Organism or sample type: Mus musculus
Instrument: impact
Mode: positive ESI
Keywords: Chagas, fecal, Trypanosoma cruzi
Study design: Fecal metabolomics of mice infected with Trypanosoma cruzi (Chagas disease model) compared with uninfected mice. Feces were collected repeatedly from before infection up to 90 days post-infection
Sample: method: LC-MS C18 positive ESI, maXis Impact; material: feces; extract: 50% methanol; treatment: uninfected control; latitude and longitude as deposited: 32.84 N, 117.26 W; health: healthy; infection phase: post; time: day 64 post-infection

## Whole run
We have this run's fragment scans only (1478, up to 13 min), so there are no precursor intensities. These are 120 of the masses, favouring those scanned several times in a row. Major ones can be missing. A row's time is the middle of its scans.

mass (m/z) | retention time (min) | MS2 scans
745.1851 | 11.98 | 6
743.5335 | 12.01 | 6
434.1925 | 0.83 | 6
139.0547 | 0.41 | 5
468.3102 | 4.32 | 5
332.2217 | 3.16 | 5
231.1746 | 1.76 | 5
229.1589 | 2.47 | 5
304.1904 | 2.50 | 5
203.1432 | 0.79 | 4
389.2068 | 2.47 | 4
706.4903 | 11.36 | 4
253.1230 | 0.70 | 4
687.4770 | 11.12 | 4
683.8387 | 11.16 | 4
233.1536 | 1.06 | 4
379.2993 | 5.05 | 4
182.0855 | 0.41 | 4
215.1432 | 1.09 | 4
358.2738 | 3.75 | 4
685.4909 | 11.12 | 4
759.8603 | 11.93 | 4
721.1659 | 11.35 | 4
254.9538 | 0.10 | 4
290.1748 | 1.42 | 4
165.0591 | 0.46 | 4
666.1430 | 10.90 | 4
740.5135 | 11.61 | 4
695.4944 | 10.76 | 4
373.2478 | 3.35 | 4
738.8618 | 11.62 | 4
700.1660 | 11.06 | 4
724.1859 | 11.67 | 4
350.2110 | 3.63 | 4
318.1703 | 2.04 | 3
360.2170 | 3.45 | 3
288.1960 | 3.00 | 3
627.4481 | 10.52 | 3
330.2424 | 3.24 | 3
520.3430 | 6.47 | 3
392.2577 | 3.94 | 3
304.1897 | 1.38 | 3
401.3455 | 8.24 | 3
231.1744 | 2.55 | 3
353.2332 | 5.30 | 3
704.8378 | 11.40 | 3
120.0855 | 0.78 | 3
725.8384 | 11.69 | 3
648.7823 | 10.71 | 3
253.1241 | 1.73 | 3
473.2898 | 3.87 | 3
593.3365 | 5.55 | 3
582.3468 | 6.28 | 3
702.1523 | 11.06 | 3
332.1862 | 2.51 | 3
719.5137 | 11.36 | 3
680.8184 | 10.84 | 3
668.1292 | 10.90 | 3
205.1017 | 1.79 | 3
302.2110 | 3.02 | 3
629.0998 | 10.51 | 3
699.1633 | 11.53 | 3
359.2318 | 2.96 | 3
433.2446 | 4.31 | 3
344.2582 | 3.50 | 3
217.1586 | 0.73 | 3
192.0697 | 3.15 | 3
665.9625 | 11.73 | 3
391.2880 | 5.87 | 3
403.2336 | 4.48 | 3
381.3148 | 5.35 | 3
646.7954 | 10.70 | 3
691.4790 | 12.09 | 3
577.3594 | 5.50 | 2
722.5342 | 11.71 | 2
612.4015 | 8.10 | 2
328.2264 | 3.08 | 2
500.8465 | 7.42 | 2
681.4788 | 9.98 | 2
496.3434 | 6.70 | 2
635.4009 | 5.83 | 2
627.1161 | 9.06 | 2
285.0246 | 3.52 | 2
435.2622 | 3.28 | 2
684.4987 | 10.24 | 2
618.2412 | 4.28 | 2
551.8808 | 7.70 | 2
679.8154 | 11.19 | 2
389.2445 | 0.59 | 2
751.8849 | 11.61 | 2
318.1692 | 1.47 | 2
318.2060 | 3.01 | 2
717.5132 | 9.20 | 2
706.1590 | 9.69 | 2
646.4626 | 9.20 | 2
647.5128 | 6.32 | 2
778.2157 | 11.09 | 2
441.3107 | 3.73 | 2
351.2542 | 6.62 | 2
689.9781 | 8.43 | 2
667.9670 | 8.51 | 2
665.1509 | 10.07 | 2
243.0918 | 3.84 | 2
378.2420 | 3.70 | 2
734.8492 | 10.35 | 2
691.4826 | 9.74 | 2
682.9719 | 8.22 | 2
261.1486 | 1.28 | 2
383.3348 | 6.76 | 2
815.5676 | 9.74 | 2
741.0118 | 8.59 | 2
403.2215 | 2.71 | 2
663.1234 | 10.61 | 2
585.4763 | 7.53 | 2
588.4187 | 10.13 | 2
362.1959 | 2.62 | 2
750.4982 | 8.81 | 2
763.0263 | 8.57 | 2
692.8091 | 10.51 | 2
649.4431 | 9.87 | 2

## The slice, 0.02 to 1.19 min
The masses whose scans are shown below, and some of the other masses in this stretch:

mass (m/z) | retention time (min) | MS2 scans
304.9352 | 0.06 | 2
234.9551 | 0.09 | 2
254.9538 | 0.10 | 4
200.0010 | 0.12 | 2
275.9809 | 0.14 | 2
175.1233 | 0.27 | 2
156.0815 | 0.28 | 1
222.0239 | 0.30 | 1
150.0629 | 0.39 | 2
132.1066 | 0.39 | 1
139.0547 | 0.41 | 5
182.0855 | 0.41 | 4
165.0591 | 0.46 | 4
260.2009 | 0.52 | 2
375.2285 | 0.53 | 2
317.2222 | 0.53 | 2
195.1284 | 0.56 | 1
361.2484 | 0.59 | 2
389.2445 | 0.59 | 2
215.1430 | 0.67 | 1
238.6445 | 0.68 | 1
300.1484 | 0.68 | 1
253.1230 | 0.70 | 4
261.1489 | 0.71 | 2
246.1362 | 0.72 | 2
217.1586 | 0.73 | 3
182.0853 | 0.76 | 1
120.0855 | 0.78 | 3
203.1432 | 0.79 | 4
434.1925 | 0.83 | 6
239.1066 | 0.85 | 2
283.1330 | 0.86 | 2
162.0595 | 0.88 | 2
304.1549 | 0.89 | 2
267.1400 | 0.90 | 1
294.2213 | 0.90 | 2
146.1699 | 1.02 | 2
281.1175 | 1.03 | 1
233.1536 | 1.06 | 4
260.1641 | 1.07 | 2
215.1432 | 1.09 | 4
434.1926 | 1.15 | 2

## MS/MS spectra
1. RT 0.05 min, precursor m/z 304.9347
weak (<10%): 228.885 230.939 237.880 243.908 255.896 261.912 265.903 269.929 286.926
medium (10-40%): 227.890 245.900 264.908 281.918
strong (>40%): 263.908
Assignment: Likely inorganic or metal-containing ion.

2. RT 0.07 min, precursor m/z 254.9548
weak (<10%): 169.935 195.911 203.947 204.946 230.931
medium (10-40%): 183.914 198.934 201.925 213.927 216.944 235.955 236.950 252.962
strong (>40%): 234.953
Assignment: Likely inorganic or metal-containing ion.

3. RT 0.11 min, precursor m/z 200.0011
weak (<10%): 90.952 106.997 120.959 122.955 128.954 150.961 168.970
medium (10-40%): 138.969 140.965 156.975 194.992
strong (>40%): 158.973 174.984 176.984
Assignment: Likely inorganic or metal-containing ion.

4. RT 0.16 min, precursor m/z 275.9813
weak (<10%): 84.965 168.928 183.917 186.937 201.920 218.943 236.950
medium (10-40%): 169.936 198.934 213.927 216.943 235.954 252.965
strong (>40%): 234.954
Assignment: Likely inorganic or metal-containing ion.

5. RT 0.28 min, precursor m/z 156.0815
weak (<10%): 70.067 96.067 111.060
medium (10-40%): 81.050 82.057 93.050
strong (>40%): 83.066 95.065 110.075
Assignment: Precursor loses CH2O2 to 110.075, C2H5NO2 to 81.050.

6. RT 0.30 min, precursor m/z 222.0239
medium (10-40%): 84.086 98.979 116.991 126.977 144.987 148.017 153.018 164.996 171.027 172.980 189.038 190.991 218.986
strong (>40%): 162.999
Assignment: Probably not a sample metabolite as such: calcium adduct ion, CaC4H12N3O3S+.

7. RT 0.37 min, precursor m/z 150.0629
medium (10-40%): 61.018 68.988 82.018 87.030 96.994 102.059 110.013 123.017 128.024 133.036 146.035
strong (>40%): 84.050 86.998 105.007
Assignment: Precursor loses NH3 to 133.036, CH4S to 102.059.

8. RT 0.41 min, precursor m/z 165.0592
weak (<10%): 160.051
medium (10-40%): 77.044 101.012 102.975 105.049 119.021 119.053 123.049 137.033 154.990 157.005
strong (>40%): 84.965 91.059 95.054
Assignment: Likely inorganic or metal-containing ion. A better scan would help confirm this.

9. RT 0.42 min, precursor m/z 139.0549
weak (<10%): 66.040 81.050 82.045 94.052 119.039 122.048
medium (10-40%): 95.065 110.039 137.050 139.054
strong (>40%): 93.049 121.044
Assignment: Precursor loses H2O to 121.044, CO2 to 95.065, CH2O2 to 93.049. Tentative formulas, best first: C3H11N2O2S+ 0.45.

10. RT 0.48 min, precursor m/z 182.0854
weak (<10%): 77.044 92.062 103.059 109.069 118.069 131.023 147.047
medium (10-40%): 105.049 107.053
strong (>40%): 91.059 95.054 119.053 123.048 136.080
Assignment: Precursor loses CH2O2 to 136.080, C2H5NO2 to 107.053. Tentative formulas, best first: C6H16NO3S+ 0.86. The first would be C6H15NO3S as [M+H]+. Assuming C6H16NO3S+: fragments: 147.047 C6H11O2S+, 136.080 C5H14NOS+, 123.048 C4H11O2S+, 119.053 C5H11OS+, 118.069 C5H12NS+, 107.053 C4H11OS+, 91.059 C4H11S+.

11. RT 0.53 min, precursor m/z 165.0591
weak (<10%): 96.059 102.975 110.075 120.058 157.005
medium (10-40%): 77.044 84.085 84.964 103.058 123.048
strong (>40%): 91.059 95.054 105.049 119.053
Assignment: Precursor loses C2H2O to 123.048, CH2O2 to 119.053, C2H2O3 to 91.059.

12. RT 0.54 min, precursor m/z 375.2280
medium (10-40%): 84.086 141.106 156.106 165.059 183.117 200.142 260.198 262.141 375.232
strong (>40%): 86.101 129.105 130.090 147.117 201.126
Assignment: Tentatively aspartylisoleucyllysine, CCC(C)C(NC(=O)C(N)CC(=O)O)C(=O)NC(CCCCN)C(=O)O or a related isomer (C16H30N4O6, [M+H]+).

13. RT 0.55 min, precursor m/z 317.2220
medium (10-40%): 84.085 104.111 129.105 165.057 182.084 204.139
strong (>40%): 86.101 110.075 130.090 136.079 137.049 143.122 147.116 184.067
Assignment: Tentative composition C14H29N4O4+. A better scan would help confirm this. Much of the strong signal is not assigned to this ion.

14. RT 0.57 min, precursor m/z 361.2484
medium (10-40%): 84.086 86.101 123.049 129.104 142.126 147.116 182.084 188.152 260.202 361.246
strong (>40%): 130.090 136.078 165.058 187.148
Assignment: Tentative composition C16H33N4O5+. A better scan would help confirm this.

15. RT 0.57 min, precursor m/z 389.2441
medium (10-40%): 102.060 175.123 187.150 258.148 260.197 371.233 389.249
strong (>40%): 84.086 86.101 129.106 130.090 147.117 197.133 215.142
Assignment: C17H33N4O6+; most likely C17H32N4O6 as [M+H]+. No structure assigned.
Peak assignments:
  147.117: C11H15+
  175.123: C11H15N2+
  187.150: C14H19+
  197.133: C15H17+
  215.142: C10H19N2O3+ (loss of C7H14N2O3)
  260.197: C12H26N3O3+ (loss of C5H7NO3)
  371.233: C17H31N4O5+ (loss of H2O)

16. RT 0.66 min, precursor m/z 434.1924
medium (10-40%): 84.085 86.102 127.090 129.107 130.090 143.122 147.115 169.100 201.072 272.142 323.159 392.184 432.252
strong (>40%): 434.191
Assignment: C17H32N5O4S2+; most likely C17H31N5O4S2 as [M+H]+. No structure assigned. A better scan would help confirm this.
Peak assignments:
  323.159: C12H27N4O2S2+ (loss of C5H5NO2)
  392.184: C15H30N5O3S2+ (loss of C2H2O)
  434.191: C17H32N5O4S2+ precursor

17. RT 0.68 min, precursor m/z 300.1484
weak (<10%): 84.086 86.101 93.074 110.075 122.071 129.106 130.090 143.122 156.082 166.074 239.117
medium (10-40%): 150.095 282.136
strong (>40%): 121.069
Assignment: Tentative composition C14H22NO6+. A better scan would help confirm this. Much of the strong signal is not assigned to this ion.

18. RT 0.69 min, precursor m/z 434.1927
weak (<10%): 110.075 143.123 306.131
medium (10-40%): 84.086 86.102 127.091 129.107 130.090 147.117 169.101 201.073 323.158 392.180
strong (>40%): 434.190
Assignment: C17H32N5O4S2+; most likely C17H31N5O4S2 as [M+H]+. No structure assigned. A better scan would help confirm this.
Peak assignments:
  147.117: C11H15+
  169.101: C13H13+
  392.180: C15H30N5O3S2+ (loss of C2H2O)
  434.190: C17H32N5O4S2+ precursor

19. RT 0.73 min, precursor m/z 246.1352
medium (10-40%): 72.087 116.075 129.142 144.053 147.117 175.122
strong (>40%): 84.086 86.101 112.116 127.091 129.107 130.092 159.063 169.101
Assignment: Tentative composition C11H20NO5+. Another ion of the same compound would help confirm this. Much of the strong signal is not assigned to this ion.

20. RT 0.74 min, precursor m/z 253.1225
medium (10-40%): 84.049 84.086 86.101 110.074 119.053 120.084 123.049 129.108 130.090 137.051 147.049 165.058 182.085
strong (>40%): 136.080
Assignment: Tentative formulas, best first: C9H21N2O4S+ 0.11.

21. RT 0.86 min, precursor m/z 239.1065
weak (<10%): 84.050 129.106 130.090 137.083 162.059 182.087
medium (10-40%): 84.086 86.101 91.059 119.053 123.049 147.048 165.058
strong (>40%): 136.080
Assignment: Tentative formulas, best first: C8H19N2O4S+ 0.21.

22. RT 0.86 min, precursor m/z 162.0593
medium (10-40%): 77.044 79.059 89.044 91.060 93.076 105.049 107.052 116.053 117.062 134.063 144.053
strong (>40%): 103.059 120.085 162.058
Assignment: C6H12NO2S+; most likely C6H11NO2S as [M+H]+. No structure assigned. A better scan would help confirm this.
Peak assignments:
  77.044: C3H9S+ (loss of C3H3NO2)
  89.044: C4H9S+ (loss of C2H3NO2)
  91.060: C4H11S+ (loss of C2HNO2)
  103.059: C5H11S+ (loss of CHNO2)
  107.052: C4H11OS+ (loss of C2HNO)
  116.053: C5H10NS+ (loss of CH2O2)
  134.063: C5H12NOS+ (loss of CO)
  162.058: C6H12NO2S+ precursor

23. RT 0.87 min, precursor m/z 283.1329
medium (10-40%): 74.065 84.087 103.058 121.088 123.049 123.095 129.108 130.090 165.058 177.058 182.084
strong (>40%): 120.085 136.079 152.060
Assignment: Tentative composition C13H19N2O5+.

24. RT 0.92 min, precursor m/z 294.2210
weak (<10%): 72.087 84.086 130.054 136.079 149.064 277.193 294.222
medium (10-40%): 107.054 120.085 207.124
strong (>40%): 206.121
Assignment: Tentative composition C16H28N3O2+. A better scan would help confirm this. Much of the strong signal is not assigned to this ion.

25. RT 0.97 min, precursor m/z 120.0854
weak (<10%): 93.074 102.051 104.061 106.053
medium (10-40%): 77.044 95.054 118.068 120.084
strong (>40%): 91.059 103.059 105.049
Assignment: Tentative composition C5H14NS+. This spectrum alone may not be enough to confirm it.
Peak assignments:
  77.044: C3H9S+ (loss of C2H5N)
  91.059: C4H11S+ (loss of CH3N)
  103.059: C5H11S+ (loss of NH3)
  120.084: C5H14NS+ precursor

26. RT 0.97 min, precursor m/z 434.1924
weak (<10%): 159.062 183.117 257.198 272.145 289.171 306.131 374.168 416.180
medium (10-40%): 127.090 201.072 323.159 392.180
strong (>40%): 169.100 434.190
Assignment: C17H32N5O4S2+; most likely C17H31N5O4S2 as [M+H]+. No structure assigned. Likely class: Carboxylic acids and derivatives.
Peak assignments:
  183.117: C14H15+
  257.198: C12H25N4O2+ (loss of C5H7NO2S2)
  272.145: C12H22N3O2S+ (loss of C5H10N2O2S)
  289.171: C12H25N4O2S+ (loss of C5H7NO2S)
  374.168: C15H28N5O2S2+ (loss of C2H4O2)
  392.180: C15H30N5O3S2+ (loss of C2H2O)
  416.180: C17H30N5O3S2+ (loss of H2O)
  434.190: C17H32N5O4S2+ precursor

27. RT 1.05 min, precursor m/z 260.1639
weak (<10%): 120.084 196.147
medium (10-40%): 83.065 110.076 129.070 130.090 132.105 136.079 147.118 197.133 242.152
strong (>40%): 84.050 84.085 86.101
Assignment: Ion formula C11H22N3O4+; adduct and structure open. A better scan would help confirm this. Much of the strong signal is not assigned to this ion.

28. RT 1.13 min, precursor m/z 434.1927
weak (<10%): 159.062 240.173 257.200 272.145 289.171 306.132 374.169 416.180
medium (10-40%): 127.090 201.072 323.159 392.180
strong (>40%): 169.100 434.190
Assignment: C17H32N5O4S2+; most likely C17H31N5O4S2 as [M+H]+. No structure assigned.
Peak assignments:
  240.173: C12H22N3O2+ (loss of C5H10N2O2S2)
  257.200: C12H25N4O2+ (loss of C5H7NO2S2)
  272.145: C12H22N3O2S+ (loss of C5H10N2O2S)
  289.171: C12H25N4O2S+ (loss of C5H7NO2S)
  306.132: C12H24N3O2S2+ (loss of C5H8N2O2)
  323.159: C12H27N4O2S2+ (loss of C5H5NO2)
  374.169: C15H28N5O2S2+ (loss of C2H4O2)
  392.180: C15H30N5O3S2+ (loss of C2H2O)
  416.180: C17H30N5O3S2+ (loss of H2O)
  434.190: C17H32N5O4S2+ precursor

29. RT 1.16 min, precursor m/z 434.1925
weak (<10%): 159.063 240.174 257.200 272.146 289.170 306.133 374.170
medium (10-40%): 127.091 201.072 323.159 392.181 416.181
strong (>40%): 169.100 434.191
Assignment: C17H32N5O4S2+; most likely C17H31N5O4S2 as [M+H]+. No structure assigned.
Peak assignments:
  306.133: C12H24N3O2S2+ (loss of C5H8N2O2)
  323.159: C12H27N4O2S2+ (loss of C5H5NO2)
  374.170: C15H28N5O2S2+ (loss of C2H4O2)
  392.181: C15H30N5O3S2+ (loss of C2H2O)
  416.181: C17H30N5O3S2+ (loss of H2O)
  434.191: C17H32N5O4S2+ precursor

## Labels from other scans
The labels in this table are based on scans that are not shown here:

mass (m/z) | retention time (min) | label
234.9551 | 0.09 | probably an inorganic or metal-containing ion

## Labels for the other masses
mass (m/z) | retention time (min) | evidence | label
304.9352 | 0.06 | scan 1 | probably an inorganic or metal-containing ion
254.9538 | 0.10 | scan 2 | probably an inorganic or metal-containing ion
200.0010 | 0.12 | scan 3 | probably an inorganic or metal-containing ion
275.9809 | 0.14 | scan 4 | probably an inorganic or metal-containing ion
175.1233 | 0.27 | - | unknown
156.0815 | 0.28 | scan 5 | unknown
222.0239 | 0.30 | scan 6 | probably a calcium adduct ion
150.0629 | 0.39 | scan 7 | unknown
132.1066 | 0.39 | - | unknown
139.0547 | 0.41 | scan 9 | unknown
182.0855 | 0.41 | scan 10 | unknown
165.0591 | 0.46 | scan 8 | probably an inorganic or metal-containing ion
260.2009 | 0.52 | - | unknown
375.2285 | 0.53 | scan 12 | tentatively aspartylisoleucyllysine or an isomer, C16H30N4O6 [M+H]+
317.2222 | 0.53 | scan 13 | tentatively C14H29N4O4+ (the spectrum may be mixed)
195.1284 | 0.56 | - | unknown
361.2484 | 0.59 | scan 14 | tentatively C16H33N4O5+
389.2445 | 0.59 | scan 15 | probably C17H32N4O6 [M+H]+
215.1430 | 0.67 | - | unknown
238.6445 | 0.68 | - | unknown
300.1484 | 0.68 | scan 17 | tentatively C14H22NO6+ (the spectrum may be mixed)
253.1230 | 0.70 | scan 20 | unknown
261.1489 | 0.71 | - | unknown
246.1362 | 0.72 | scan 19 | tentatively C11H20NO5+ (the spectrum may be mixed)
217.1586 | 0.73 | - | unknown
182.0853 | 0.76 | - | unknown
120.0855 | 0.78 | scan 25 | tentatively C5H14NS+
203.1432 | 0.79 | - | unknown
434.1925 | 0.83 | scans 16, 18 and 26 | probably C17H31N5O4S2 [M+H]+
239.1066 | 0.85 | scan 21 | unknown
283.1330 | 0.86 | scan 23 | tentatively C13H19N2O5+
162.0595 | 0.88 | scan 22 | probably C6H11NO2S [M+H]+
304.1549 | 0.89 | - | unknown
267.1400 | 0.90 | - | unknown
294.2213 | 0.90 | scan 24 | tentatively C16H28N3O2+ (the spectrum may be mixed)
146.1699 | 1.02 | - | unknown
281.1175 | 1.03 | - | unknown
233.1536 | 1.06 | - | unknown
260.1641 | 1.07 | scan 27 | probably C11H22N3O4+ (the spectrum may be mixed)
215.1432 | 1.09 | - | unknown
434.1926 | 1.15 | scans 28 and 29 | probably C17H31N5O4S2 [M+H]+